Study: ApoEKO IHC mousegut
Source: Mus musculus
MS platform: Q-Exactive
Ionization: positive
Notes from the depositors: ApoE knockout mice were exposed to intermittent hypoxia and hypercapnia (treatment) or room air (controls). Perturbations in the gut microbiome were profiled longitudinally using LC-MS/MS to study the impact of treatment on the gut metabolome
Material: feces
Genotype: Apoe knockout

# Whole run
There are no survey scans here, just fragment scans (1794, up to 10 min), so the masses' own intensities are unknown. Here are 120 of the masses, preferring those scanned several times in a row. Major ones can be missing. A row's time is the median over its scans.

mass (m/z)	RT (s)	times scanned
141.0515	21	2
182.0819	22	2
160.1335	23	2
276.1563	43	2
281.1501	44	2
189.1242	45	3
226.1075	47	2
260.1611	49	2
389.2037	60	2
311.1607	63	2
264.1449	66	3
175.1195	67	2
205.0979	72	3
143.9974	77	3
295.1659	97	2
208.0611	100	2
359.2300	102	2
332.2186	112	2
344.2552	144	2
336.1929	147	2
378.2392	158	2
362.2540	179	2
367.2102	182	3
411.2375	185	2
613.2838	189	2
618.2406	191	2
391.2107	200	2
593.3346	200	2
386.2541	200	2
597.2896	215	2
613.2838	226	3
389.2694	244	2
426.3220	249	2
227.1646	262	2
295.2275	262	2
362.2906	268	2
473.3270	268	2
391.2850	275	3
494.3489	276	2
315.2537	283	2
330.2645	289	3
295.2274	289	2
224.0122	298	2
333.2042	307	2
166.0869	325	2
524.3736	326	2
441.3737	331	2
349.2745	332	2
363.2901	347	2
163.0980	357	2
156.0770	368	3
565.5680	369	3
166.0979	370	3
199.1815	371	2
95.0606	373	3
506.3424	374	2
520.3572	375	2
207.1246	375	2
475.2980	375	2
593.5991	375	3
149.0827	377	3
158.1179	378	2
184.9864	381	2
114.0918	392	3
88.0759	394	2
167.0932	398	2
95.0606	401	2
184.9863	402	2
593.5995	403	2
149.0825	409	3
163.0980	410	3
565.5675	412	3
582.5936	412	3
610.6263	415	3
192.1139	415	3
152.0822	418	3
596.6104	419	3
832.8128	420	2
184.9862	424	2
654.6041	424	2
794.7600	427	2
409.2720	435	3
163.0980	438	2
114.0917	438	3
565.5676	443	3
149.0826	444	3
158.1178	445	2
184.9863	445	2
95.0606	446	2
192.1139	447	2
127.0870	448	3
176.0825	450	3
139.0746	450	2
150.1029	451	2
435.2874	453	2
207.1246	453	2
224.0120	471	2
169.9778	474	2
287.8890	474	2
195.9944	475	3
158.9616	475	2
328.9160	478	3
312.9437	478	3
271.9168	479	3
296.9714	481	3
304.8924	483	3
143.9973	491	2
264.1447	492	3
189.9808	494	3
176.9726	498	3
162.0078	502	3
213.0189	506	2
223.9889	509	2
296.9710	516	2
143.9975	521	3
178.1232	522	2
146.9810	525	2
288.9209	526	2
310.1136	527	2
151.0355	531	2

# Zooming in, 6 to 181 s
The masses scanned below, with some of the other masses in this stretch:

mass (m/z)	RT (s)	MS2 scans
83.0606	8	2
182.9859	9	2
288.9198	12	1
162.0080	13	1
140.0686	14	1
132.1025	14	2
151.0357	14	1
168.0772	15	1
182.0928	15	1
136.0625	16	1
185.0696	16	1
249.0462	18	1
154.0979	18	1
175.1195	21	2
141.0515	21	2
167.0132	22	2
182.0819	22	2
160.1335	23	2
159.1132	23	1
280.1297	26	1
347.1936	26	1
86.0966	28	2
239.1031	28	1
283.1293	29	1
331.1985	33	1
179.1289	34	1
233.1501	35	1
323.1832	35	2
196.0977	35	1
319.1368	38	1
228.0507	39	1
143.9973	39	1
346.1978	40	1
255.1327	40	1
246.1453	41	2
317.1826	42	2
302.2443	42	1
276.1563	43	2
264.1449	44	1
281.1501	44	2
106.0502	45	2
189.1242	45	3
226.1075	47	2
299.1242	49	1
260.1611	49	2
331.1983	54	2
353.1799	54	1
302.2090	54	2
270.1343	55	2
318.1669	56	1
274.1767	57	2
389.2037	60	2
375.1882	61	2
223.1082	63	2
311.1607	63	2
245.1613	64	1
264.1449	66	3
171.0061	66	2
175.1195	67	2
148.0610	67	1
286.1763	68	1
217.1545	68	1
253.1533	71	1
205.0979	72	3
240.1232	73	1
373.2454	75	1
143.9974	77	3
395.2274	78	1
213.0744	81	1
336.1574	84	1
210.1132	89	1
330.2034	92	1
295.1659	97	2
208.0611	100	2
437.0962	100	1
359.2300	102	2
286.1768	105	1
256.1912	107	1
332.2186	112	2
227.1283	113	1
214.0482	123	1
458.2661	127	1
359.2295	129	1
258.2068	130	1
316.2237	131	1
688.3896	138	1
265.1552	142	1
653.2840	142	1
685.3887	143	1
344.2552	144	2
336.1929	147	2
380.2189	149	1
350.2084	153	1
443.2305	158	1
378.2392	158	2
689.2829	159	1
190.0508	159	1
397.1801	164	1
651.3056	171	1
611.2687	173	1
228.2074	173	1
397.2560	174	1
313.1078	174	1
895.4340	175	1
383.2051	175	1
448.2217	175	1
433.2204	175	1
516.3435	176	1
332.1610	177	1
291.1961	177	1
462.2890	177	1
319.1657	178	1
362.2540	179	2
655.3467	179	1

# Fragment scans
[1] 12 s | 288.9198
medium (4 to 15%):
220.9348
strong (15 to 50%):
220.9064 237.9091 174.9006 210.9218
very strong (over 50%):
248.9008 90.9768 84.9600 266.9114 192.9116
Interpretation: Likely inorganic or metal-containing ion. Estimated probability 0.80.

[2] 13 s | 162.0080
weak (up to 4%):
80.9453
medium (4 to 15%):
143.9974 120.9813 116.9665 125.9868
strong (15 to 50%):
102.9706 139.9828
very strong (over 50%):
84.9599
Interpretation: Likely inorganic or metal-containing ion. Estimated probability 0.80.

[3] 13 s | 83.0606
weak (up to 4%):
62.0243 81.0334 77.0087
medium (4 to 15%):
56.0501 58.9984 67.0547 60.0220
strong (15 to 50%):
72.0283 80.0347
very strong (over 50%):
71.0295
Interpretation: Likely formula C4H6N2 ([M+H]+, ion C4H7N2+). Some main peaks are unassigned, so the spectrum may be mixed.

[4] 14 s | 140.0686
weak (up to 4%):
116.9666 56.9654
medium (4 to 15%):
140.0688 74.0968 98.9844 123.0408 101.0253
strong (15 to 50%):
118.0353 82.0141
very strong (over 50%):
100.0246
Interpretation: The ion is C5H11NNaO2+. This ion alone may not settle the call. Some main peaks are unassigned, so the spectrum may be mixed.

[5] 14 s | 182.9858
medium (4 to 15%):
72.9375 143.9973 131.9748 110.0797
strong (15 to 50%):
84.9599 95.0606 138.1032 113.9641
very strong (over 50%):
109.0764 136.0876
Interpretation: Likely inorganic or metal-containing ion. This scan alone may not settle the call. Estimated probability 0.78.

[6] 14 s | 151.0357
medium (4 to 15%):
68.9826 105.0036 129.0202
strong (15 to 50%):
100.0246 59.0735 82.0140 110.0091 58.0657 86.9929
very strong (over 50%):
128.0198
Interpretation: Reads as magnesium adduct ion (MgC5H7N2O2+). Estimated probability 0.79.

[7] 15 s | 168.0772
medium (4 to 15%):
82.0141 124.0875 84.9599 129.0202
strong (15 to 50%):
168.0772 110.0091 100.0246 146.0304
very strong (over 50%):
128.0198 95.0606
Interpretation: The ion is C7H10N3O2+. Some main peaks are unassigned, so the spectrum may be mixed.

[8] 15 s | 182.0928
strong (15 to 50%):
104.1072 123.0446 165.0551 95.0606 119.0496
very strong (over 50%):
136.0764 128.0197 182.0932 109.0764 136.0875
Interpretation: Likely formula C8H11N3O2 ([M+H]+, ion C8H12N3O2+).

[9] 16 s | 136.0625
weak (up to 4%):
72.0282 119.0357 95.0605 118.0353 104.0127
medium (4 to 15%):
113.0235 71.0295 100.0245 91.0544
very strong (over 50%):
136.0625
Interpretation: The ion is C5H6N5+. This scan alone may not settle the call.

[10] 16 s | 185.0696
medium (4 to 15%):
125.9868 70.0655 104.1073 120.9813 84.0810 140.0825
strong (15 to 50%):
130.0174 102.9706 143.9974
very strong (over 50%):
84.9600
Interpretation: Small ions: 104.1073 C5H14NO+, 70.0655 C4H8N+.

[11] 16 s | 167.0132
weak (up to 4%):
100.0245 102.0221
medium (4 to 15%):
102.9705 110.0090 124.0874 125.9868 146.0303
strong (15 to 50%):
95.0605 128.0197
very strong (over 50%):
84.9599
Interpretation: Likely inorganic or metal-containing ion. This scan alone may not settle the call. Estimated probability 0.78.

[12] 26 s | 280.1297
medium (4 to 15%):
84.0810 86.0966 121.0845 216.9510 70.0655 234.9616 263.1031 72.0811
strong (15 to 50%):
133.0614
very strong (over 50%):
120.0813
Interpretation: [M+H]+ of C13H17N3O4; a weak lead is Phe-Asn, NC(=O)CC(NC(=O)C(N)Cc1ccccc1)C(=O)O or something close to it. Estimated probability 0.59. Class: Carboxylic acids and derivatives.
Peak assignments: 263.1031 = C13H15N2O4+ (loss of NH3); 133.0614 = C4H9N2O3+; 120.0813 = C8H10N+; 86.0966 = C5H12N+; 84.0810 = C5H10N+; 72.0811 = C4H10N+; 70.0655 = C4H8N+

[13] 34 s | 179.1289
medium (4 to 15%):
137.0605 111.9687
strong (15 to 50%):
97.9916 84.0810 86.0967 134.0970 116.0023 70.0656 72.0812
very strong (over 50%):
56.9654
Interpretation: Small ions: 134.0970 C9H12N+, 86.0967 C5H12N+, 84.0810 C5H10N+, 72.0812 C4H10N+, 70.0656 C4H8N+. Commonly read as 86.0967 (leucine or isoleucine immonium), 84.0810 (lysine or pipecolate immonium), 70.0656 (proline immonium), though other structures fit.

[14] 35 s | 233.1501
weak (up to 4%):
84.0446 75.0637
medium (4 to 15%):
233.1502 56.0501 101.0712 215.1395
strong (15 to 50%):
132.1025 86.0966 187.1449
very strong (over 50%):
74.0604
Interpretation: Likely formula C10H20N2O4 ([M+H]+, ion C10H21N2O4+). Estimated probability 0.98. Class: Carboxylic acids and derivatives.
Peak assignments: 233.1502 = C10H21N2O4+ (precursor); 215.1395 = C10H19N2O3+ (loss of H2O); 187.1449 = C9H19N2O2+ (loss of CH2O2); 132.1025 = C6H14NO2+; 101.0712 = C4H9N2O+; 86.0966 = C5H12N+; 74.0604 = C3H8NO+; 56.0501 = C3H6N+

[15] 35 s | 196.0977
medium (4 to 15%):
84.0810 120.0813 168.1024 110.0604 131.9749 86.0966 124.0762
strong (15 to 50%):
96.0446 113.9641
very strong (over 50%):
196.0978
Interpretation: Likely formula C10H13NO3 ([M+H]+, ion C10H14NO3+). Estimated probability 0.74.
Peak assignments: 196.0978 = C10H14NO3+ (precursor); 168.1024 = C9H14NO2+ (loss of CO); 124.0762 = C7H10NO+ (loss of C3H4O2); 120.0813 = C8H10N+ (loss of C2H4O3); 110.0604 = C6H8NO+ (loss of C4H6O2); 96.0446 = C5H6NO+; 84.0810 = C5H10N+

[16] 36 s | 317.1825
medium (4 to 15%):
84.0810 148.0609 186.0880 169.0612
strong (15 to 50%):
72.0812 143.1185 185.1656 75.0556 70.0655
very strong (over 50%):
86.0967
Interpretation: Likely formula C13H24N4O5 ([M+H]+, ion C13H25N4O5+). Estimated probability 0.90.
Peak assignments: 186.0880 = C7H12N3O3+; 185.1656 = C10H21N2O+; 169.0612 = C7H9N2O3+; 148.0609 = C5H10NO4+; 143.1185 = C7H15N2O+; 86.0967 = C5H12N+; 84.0810 = C5H10N+; 75.0556 = C2H7N2O+; 72.0812 = C4H10N+; 70.0655 = C4H8N+

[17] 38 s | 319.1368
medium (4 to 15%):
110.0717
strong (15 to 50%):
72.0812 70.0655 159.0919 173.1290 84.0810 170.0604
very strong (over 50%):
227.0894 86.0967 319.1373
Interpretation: Small ions: 173.1290 C8H17N2O2+, 159.0919 C10H11N2+, 110.0717 C5H8N3+, 86.0967 C5H12N+, 84.0810 C5H10N+, 72.0812 C4H10N+, 70.0655 C4H8N+. Commonly read as 159.0919 (tryptophan immonium), 86.0967 (leucine or isoleucine immonium), 84.0810 (lysine or pipecolate immonium), though other structures fit.

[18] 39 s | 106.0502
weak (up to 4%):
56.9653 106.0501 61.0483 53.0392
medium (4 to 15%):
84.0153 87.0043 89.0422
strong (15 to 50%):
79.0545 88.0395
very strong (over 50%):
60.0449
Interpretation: Likely SERINE, NC(CO)C(=O)O (C3H7NO3, [M+H]+). Estimated probability 0.84. Class: Carboxylic acids and derivatives.
Ranked candidates for C3H7NO3 [M+H]+: SERINE, NC(CO)C(=O)O, p=0.84; none of these, p=0.16
Peak assignments: 106.0501 = C3H8NO3+ (precursor); 88.0395 = C3H6NO2+ (loss of H2O); 60.0449 = C2H6NO+ (loss of CH2O2)

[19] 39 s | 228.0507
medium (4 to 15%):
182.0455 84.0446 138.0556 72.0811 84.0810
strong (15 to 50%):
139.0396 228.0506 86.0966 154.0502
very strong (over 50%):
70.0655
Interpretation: The ion is C9H10NO6+.

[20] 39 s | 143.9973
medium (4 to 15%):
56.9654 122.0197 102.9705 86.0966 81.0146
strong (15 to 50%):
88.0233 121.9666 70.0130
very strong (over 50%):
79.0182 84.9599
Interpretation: Small ions: 79.0182 C5H3O+.

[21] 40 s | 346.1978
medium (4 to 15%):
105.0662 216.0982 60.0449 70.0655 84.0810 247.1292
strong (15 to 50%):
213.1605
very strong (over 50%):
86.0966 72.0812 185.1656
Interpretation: Likely formula C15H27N3O6 ([M+H]+, ion C15H28N3O6+). Estimated probability 0.99. Class: Polypeptides.
Ranked candidates for C15H27N3O6 [M+H]+: Val-Leu-Asp, CC(C)CC(NC(=O)C(N)C(C)C)C(=O)NC(CC(=O)O)C(=O)O, p=0.11; Val-Ile-Asp, CCC(C)C(NC(=O)C(N)C(C)C)C(=O)NC(CC(=O)O)C(=O)O, p=0.05; Leu-Val-Asp, CC(C)CC(N)C(=O)NC(C(=O)NC(CC(=O)O)C(=O)O)C(C)C, p=0.03; none of these, p=0.81
Peak assignments: 247.1292 = C10H19N2O5+ (loss of C5H9NO); 216.0982 = C8H14N3O4+; 213.1605 = C11H21N2O2+; 185.1656 = C10H21N2O+; 105.0662 = C3H9N2O2+; 86.0966 = C5H12N+; 84.0810 = C5H10N+; 72.0812 = C4H10N+; 70.0655 = C4H8N+; 60.0449 = C2H6NO+

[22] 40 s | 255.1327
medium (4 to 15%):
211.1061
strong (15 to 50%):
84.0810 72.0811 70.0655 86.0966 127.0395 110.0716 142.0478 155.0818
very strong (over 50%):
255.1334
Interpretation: Likely formula C10H20N2O4 ([M+Na]+, ion C10H20N2NaO4+). Estimated probability 0.83. Class: Carboxylic acids and derivatives. This scan alone may not settle the call.
Peak assignments: 255.1334 = C10H20N2NaO4+ (precursor); 211.1061 = C8H16N2NaO3+ (loss of C2H4O); 155.0818 = C7H11N2O2+; 142.0478 = C4H9NNaO3+; 127.0395 = C6H7O3+; 86.0966 = C5H12N+; 84.0810 = C5H10N+; 72.0811 = C4H10N+; 70.0655 = C4H8N+

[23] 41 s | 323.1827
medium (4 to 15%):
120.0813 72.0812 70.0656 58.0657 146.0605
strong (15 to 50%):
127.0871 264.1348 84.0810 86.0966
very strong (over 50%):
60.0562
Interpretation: Small ions: 127.0871 C6H11N2O+, 120.0813 C8H10N+, 86.0966 C5H12N+, 84.0810 C5H10N+, 72.0812 C4H10N+, 70.0656 C4H8N+, 58.0657 C3H8N+. Commonly read as 86.0966 (leucine or isoleucine immonium), 84.0810 (lysine or pipecolate immonium), though other structures fit. Ranked ion formulas (unconfirmed): C14H23N6O3+, score 0.10.

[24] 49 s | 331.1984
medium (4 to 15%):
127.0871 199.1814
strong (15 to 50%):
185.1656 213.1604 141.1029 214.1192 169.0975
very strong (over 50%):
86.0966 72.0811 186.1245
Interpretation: [M+H]+ of C14H26N4O5; a weak lead is Asn-Val-Val, CC(C)C(NC(=O)C(NC(=O)C(N)CC(N)=O)C(C)C)C(=O)O or something close to it. Estimated probability 0.52. Class: Polypeptides.
Ranked candidates for C14H26N4O5 [M+H]+: Asn-Val-Val, CC(C)C(NC(=O)C(NC(=O)C(N)CC(N)=O)C(C)C)C(=O)O, p=0.37; none of these, p=0.63
Peak assignments: 214.1192 = C9H16N3O3+; 213.1604 = C11H21N2O2+; 199.1814 = C11H23N2O+; 186.1245 = C8H16N3O2+; 185.1656 = C10H21N2O+; 169.0975 = C8H13N2O2+; 141.1029 = C7H13N2O+; 127.0871 = C6H11N2O+; 86.0966 = C5H12N+; 72.0811 = C4H10N+

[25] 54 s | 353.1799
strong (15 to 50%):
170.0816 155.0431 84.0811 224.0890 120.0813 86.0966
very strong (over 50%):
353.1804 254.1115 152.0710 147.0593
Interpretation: Comes out with scan 24, and together they fit one molecule, C14H26N4O5, as [M+H]+ there and [M+Na]+ here. The ion is then C14H26N4NaO5+.
Peak assignments: 353.1804 = C14H26N4NaO5+ (precursor); 254.1115 = C9H17N3NaO4+ (loss of C5H9NO); 170.0816 = C8H12NO3+; 155.0431 = C4H8N2NaO3+; 152.0710 = C8H10NO2+; 120.0813 = C8H10N+; 86.0966 = C5H12N+; 84.0811 = C5H10N+

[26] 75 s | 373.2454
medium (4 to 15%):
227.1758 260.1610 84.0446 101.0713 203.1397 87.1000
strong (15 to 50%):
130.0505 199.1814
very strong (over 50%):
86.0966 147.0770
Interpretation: [M+H]+ of C17H32N4O5; a weak lead is Ile-Ile-Gln, CCC(C)C(N)C(=O)NC(C(=O)NC(CCC(N)=O)C(=O)O)C(C)CC or something close to it. Estimated probability 0.52.
Ranked candidates for C17H32N4O5 [M+H]+: Ile-Ile-Gln, CCC(C)C(N)C(=O)NC(C(=O)NC(CCC(N)=O)C(=O)O)C(C)CC, p=0.12; Ile-Leu-Gln, CCC(C)C(N)C(=O)NC(CC(C)C)C(=O)NC(CCC(N)=O)C(=O)O, p=0.04; Leu-Leu-Gln, CC(C)CC(N)C(=O)NC(CC(C)C)C(=O)NC(CCC(N)=O)C(=O)O, p=0.03; none of these, p=0.81
Peak assignments: 260.1610 = C11H22N3O4+; 227.1758 = C12H23N2O2+; 203.1397 = C9H19N2O3+; 199.1814 = C11H23N2O+; 147.0770 = C5H11N2O3+; 130.0505 = C5H8NO3+; 101.0713 = C4H9N2O+; 86.0966 = C5H12N+; 84.0446 = C4H6NO+

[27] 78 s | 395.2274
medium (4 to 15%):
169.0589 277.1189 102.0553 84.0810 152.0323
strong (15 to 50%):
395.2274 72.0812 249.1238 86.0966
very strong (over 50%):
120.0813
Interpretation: Comes out with scan 26, and together they fit one molecule, C17H32N4O5, as [M+H]+ there and [M+Na]+ here. [M+Na]+ of C17H32N4O5; a weak lead is Ile-Ile-Gln, CCC(C)C(N)C(=O)NC(C(=O)NC(CCC(N)=O)C(=O)O)C(C)CC or something close to it. This ion alone may not settle the call. Estimated probability 0.51.
Peak assignments: 395.2274 = C17H32N4NaO5+ (precursor); 169.0589 = C5H10N2NaO3+; 152.0323 = C5H7NNaO3+; 120.0813 = C8H10N+; 102.0553 = C4H8NO2+; 86.0966 = C5H12N+; 84.0810 = C5H10N+; 72.0812 = C4H10N+

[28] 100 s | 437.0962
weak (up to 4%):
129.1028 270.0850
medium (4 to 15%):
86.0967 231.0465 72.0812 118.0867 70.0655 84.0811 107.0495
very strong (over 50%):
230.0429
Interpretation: Ranked ion formulas (unconfirmed): C15H22N2O11P+, score 0.64. If right, neutral C15H21N2O11P, [M+H]+. Under C15H22N2O11P+: fragments: 230.0429 C5H13NO7P+, 118.0867 C5H12NO2+, 107.0495 C7H7O+, 86.0967 C5H12N+, 84.0811 C5H10N+, 72.0812 C4H10N+, 70.0655 C4H8N+.

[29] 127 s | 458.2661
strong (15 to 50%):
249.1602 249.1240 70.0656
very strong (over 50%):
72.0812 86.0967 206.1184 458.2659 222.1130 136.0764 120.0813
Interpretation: Ranked ion formulas (unconfirmed): C25H36N3O5+, score 0.88. If right, neutral C25H35N3O5, [M+H]+. Under C25H36N3O5+: fragments: 249.1602 C14H21N2O2+, 249.1240 C13H17N2O3+, 222.1130 C12H16NO3+, 206.1184 C12H16NO2+, 136.0764 C8H10NO+, 120.0813 C8H10N+, 86.0967 C5H12N+, 72.0812 C4H10N+, 70.0656 C4H8N+.

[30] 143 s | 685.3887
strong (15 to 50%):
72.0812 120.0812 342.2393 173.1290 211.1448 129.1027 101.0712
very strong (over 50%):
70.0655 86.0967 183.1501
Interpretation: Small ions: 173.1290 C8H17N2O2+, 129.1027 C6H13N2O+, 120.0812 C8H10N+, 101.0712 C4H9N2O+, 86.0967 C5H12N+, 72.0812 C4H10N+, 70.0655 C4H8N+. Commonly read as 120.0812 (phenylalanine immonium), 86.0967 (leucine or isoleucine immonium), 70.0655 (proline immonium), though other structures fit.

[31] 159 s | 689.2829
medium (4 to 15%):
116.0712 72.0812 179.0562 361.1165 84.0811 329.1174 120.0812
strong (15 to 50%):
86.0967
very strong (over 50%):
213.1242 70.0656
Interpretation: Small ions: 120.0812 C8H10N+, 116.0712 C5H10NO2+, 86.0967 C5H12N+, 84.0811 C5H10N+, 72.0812 C4H10N+, 70.0656 C4H8N+. Commonly read as 86.0967 (leucine or isoleucine immonium), 70.0656 (proline immonium), though other structures fit. Ranked ion formulas (unconfirmed): C36H41N4O10+, score 0.11.

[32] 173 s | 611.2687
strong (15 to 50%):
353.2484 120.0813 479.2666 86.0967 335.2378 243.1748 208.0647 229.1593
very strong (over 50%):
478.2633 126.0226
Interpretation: Likely formula C26H43NO10S2 ([M+NH4]+, ion C26H47N2O10S2+). Estimated probability 0.95. Class: Steroids and steroid derivatives.
Ranked candidates for C26H43NO10S2 [M+NH4]+: Taurocholenate sulfate, CC(C=CC(=O)NCCS(=O)(=O)O)C1CCC2C3C(O)CC4CC(OS(=O)(=O)O)CCC4(C)C3CC(O)C12C, p=0.06; CC(CCC(=O)NCCS(=O)(=O)O)C1CCC2C3C(O)CC4CC(=O)CCC4(C)C3CC(OS(=O)(=O)O)C12C (in silico), p=0.06; CC(CCC(=O)NCCS(=O)(=O)O)C1CCC2C3C(OS(=O)(=O)O)CC4CC(=O)CCC4(C)C3CC(O)C12C (in silico), p=0.05; none of these, p=0.83
Peak assignments: 243.1748 = C17H23O+; 229.1593 = C16H21O+; 208.0647 = C7H14NO4S+; 126.0226 = C2H8NO3S+; 120.0813 = C8H10N+; 86.0967 = C5H12N+

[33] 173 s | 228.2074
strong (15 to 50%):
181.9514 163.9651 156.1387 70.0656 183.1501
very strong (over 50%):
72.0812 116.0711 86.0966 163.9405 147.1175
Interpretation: Tentative composition C12H26N3O+. The call may need more than this one scan. Some main peaks are unassigned, so the spectrum may be mixed.

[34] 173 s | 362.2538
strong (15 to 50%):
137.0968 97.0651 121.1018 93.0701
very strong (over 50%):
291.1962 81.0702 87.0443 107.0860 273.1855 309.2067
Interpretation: Likely formula C18H32O6 ([M+NH4]+, ion C18H36NO6+). Estimated probability 0.96.
Ranked candidates for C18H32O6 [M+NH4]+: delta14-10-PhytoF, CCC(O)C=CC1OC(C(O)CCCCCCCC(=O)O)CC1O, p=0.13; delta14-9-PhytoF, CCC(O)C=CC(O)C1CC(O)C(CCCCCCCC(=O)O)O1, p=0.09; delta10-13-PhytoF, CCC1OC(C(O)C=CC(O)CCCCCCCC(=O)O)CC1O, p=0.04; FA 18:2+4O, CCC(O)C1CC(O)C(C=CC(O)CCCCCCCC(=O)O)O1, p=0.04; none of these, p=0.70
Peak assignments: 309.2067 = C18H29O4+ (loss of 2 H2O + NH3); 291.1962 = C18H27O3+; 273.1855 = C18H25O2+; 137.0968 = C9H13O+; 121.1018 = C9H13+; 107.0860 = C8H11+; 97.0651 = C6H9O+; 93.0701 = C7H9+; 87.0443 = C4H7O2+; 81.0702 = C6H9+

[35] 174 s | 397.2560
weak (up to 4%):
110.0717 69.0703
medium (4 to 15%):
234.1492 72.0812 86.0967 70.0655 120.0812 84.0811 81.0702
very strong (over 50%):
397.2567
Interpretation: Small ions: 120.0812 C8H10N+, 110.0717 C5H8N3+, 86.0967 C5H12N+, 84.0811 C5H10N+, 81.0702 C6H9+, 72.0812 C4H10N+, 70.0655 C4H8N+, 69.0703 C5H9+. Commonly read as 120.0812 (phenylalanine immonium), 110.0717 (histidine immonium), 86.0967 (leucine or isoleucine immonium), though other structures fit.

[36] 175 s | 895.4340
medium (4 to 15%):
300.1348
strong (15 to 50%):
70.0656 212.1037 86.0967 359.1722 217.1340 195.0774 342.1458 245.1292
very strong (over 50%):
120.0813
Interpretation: Likely formula C42H58N10O12 ([M+H]+, ion C42H59N10O12+). Estimated probability 0.80.
Peak assignments: 342.1458 = C18H20N3O4+; 300.1348 = C16H18N3O3+; 245.1292 = C14H17N2O2+; 217.1340 = C13H17N2O+; 212.1037 = C9H14N3O3+; 195.0774 = C9H11N2O3+; 120.0813 = C8H10N+; 86.0967 = C5H12N+; 70.0656 = C4H8N+

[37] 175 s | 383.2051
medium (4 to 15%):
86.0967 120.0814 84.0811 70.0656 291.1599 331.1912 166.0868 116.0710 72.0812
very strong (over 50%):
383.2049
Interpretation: Small ions: 120.0814 C8H10N+, 116.0710 C5H10NO2+, 86.0967 C5H12N+, 84.0811 C5H10N+, 72.0812 C4H10N+, 70.0656 C4H8N+. Commonly read as 120.0814 (phenylalanine immonium), 86.0967 (leucine or isoleucine immonium), 84.0811 (lysine or pipecolate immonium), though other structures fit.

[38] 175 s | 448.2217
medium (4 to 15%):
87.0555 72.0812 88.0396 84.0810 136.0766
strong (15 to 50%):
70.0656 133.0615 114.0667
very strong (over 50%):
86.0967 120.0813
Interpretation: Likely formula C24H31N3O4 ([M+Na]+, ion C24H31N3NaO4+). This ion alone may not settle the call. Estimated probability 0.74.
Peak assignments: 136.0766 = C8H10NO+; 133.0615 = C4H9N2O3+; 120.0813 = C8H10N+; 114.0667 = C4H8N3O+; 88.0396 = C3H6NO2+; 87.0555 = C3H7N2O+; 86.0967 = C5H12N+; 84.0810 = C5H10N+; 72.0812 = C4H10N+; 70.0656 = C4H8N+

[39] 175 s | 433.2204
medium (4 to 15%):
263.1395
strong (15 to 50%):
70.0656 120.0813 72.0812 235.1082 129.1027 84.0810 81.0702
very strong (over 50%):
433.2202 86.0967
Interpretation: Ranked ion formulas (unconfirmed): C20H29N6O5+, score 0.73; C19H33N2O9+, score 0.11. If right, neutral C20H28N6O5, [M+H]+. Under C20H29N6O5+: fragment formulas: 263.1395 C14H19N2O3+, 235.1082 C12H15N2O3+, 129.1027 C6H13N2O+, 120.0813 C8H10N+, 86.0967 C5H12N+, 84.0810 C5H10N+, 81.0702 C6H9+, 72.0812 C4H10N+, 70.0656 C4H8N+.

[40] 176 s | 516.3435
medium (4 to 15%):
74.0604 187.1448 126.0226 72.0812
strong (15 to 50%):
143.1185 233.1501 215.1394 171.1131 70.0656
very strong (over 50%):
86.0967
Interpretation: Small ions: 171.1131 C8H15N2O2+, 143.1185 C7H15N2O+, 86.0967 C5H12N+, 74.0604 C3H8NO+, 72.0812 C4H10N+, 70.0656 C4H8N+. Commonly read as 86.0967 (leucine or isoleucine immonium), 70.0656 (proline immonium), though other structures fit. Ranked ion formulas (unconfirmed): C29H46N3O5+, score 0.17.

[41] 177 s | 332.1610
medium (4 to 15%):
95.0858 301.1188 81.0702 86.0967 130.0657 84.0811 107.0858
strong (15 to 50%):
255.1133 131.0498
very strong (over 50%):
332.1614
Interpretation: Likely formula C17H21N3O4 ([M+H]+, ion C17H22N3O4+). This scan alone may not settle the call. Estimated probability 0.77.
Ranked candidates for C17H18N2O4 [M+NH4]+: DMCM, CCc1c(C(=O)OC)ncc2[nH]c3cc(OC)c(OC)cc3c12, p=0.15; none of these, p=0.85
Peak assignments: 332.1614 = C17H22N3O4+ (precursor); 301.1188 = C16H17N2O4+ (loss of CH5N); 255.1133 = C15H15N2O2+ (loss of C2H7NO2); 131.0498 = C9H7O+; 130.0657 = C9H8N+; 107.0858 = C8H11+; 95.0858 = C7H11+; 86.0967 = C5H12N+; 84.0811 = C5H10N+; 81.0702 = C6H9+

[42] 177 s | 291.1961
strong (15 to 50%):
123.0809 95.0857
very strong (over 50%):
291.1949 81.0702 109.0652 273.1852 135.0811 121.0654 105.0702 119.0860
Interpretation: Mass differences fit H2O to 273.1852. Small ions: 135.0811 C9H11O+, 123.0809 C8H11O+, 121.0654 C8H9O+, 119.0860 C9H11+, 109.0652 C7H9O+, 105.0702 C8H9+, 95.0857 C7H11+, 81.0702 C6H9+.

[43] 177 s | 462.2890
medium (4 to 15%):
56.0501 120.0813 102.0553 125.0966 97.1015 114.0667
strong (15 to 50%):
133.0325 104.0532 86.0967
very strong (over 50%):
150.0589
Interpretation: Tentative composition C23H44NO6S+. Estimated probability 0.72.
Peak assignments: 150.0589 = C5H12NO2S+; 133.0325 = C5H9O2S+; 125.0966 = C8H13O+; 120.0813 = C8H10N+; 104.0532 = C4H10NS+; 102.0553 = C4H8NO2+; 97.1015 = C7H13+; 86.0967 = C5H12N+; 56.0501 = C3H6N+

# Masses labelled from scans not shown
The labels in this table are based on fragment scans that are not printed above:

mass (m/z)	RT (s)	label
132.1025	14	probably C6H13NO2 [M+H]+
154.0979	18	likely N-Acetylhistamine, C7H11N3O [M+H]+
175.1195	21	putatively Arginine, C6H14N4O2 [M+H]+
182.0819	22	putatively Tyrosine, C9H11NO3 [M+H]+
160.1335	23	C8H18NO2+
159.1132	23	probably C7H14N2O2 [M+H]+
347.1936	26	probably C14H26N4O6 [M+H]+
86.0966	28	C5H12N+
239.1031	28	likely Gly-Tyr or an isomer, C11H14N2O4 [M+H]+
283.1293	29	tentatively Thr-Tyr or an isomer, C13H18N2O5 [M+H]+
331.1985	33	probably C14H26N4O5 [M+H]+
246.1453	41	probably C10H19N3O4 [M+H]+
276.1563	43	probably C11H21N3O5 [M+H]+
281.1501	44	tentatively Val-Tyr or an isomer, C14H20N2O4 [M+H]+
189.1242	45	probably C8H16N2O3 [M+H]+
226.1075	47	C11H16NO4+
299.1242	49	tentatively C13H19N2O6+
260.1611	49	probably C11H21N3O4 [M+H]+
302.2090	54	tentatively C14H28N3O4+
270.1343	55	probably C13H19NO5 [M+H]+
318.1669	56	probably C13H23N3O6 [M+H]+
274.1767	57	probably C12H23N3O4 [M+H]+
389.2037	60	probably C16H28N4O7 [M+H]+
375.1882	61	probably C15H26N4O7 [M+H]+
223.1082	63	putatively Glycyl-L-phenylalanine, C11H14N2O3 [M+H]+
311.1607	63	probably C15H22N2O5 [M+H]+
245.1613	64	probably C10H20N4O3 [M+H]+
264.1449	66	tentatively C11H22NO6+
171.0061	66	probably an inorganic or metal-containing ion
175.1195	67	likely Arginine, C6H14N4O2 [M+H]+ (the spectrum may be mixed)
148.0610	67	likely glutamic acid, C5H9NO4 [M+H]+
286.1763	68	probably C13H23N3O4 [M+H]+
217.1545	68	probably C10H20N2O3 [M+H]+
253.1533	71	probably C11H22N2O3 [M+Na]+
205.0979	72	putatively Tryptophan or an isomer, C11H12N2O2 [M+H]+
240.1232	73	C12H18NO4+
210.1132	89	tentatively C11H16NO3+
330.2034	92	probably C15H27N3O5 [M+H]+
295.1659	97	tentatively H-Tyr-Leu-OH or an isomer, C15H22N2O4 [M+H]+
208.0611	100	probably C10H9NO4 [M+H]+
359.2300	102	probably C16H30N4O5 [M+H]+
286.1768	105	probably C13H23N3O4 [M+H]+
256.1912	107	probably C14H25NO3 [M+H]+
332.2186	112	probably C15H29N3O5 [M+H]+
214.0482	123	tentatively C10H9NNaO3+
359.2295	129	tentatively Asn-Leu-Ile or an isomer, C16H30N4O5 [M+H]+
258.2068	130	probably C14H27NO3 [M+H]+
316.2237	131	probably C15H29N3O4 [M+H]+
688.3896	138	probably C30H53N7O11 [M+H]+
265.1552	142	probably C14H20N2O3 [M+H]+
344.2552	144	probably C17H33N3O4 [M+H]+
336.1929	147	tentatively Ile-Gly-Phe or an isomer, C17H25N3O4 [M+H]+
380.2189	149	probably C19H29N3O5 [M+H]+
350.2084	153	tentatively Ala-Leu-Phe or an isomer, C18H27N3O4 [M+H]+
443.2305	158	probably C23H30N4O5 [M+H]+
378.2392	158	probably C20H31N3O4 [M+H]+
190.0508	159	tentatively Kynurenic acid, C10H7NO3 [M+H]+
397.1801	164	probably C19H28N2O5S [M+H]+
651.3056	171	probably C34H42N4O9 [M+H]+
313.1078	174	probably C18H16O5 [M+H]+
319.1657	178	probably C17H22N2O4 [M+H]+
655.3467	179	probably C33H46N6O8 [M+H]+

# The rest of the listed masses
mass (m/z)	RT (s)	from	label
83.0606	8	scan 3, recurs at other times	probably C4H6N2 [M+H]+ (the spectrum may be mixed) (perhaps background, or a peak's tail)
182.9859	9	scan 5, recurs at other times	probably an inorganic or metal-containing ion (perhaps background, or a peak's tail)
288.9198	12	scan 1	probably an inorganic or metal-containing ion
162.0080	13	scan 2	probably an inorganic or metal-containing ion
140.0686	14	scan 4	probably C5H11NNaO2+ (the spectrum may be mixed)
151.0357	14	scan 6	probably a magnesium adduct ion
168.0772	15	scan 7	probably C7H10N3O2+ (the spectrum may be mixed)
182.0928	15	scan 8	probably C8H11N3O2 [M+H]+
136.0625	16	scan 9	probably C5H6N5+
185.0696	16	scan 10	unknown
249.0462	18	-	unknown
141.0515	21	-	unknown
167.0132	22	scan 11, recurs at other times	probably an inorganic or metal-containing ion (perhaps background, or a peak's tail)
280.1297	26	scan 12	tentatively Phe-Asn or an isomer, C13H17N3O4 [M+H]+
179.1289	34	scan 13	unknown
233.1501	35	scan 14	probably C10H20N2O4 [M+H]+
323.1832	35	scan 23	unknown
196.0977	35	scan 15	probably C10H13NO3 [M+H]+
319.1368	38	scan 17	unknown
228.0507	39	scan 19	probably C9H10NO6+
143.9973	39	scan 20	unknown
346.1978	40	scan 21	probably C15H27N3O6 [M+H]+
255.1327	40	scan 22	probably C10H20N2O4 [M+Na]+
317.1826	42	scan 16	probably C13H24N4O5 [M+H]+
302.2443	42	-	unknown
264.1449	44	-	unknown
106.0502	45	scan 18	likely SERINE, C3H7NO3 [M+H]+
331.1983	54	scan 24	tentatively Asn-Val-Val or an isomer, C14H26N4O5 [M+H]+
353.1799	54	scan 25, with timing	probably [M+Na]+ of the molecule that gives 331.1983 (tentatively Asn-Val-Val or an isomer)
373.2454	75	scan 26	tentatively Ile-Ile-Gln or an isomer, C17H32N4O5 [M+H]+
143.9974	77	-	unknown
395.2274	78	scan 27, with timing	probably [M+Na]+ of the molecule that gives 373.2454 (tentatively Ile-Ile-Gln or an isomer)
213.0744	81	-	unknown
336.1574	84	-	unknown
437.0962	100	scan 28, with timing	probably [2M+Na]+ of the molecule that gives 208.0611 (C10H9NO4)
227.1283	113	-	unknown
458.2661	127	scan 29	unknown
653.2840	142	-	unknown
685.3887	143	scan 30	unknown
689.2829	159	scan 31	unknown
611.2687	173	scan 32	probably C26H43NO10S2 [M+NH4]+
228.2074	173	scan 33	tentatively C12H26N3O+ (the spectrum may be mixed)
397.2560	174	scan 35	unknown
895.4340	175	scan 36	probably C42H58N10O12 [M+H]+
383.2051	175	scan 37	unknown
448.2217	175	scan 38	probably C24H31N3O4 [M+Na]+
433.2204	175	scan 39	unknown
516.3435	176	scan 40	unknown
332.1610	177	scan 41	probably C17H21N3O4 [M+H]+
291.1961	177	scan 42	unknown
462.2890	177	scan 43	tentatively C23H44NO6S+
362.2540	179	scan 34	probably C18H32O6 [M+NH4]+

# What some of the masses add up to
- At 54 s, 2 masses probably come from one molecule, tentatively Asn-Val-Val or an isomer (C14H26N4O5): 331.1983 [M+H]+ and 353.1799 [M+Na]+.
- At 75 s, 2 masses probably come from one molecule, tentatively Ile-Ile-Gln or an isomer (C17H32N4O5): 373.2454 [M+H]+ and 395.2274 [M+Na]+.
- At 100 s, 2 masses probably come from one molecule, C10H9NO4: 208.0611 [M+H]+ and 437.0962 [2M+Na]+.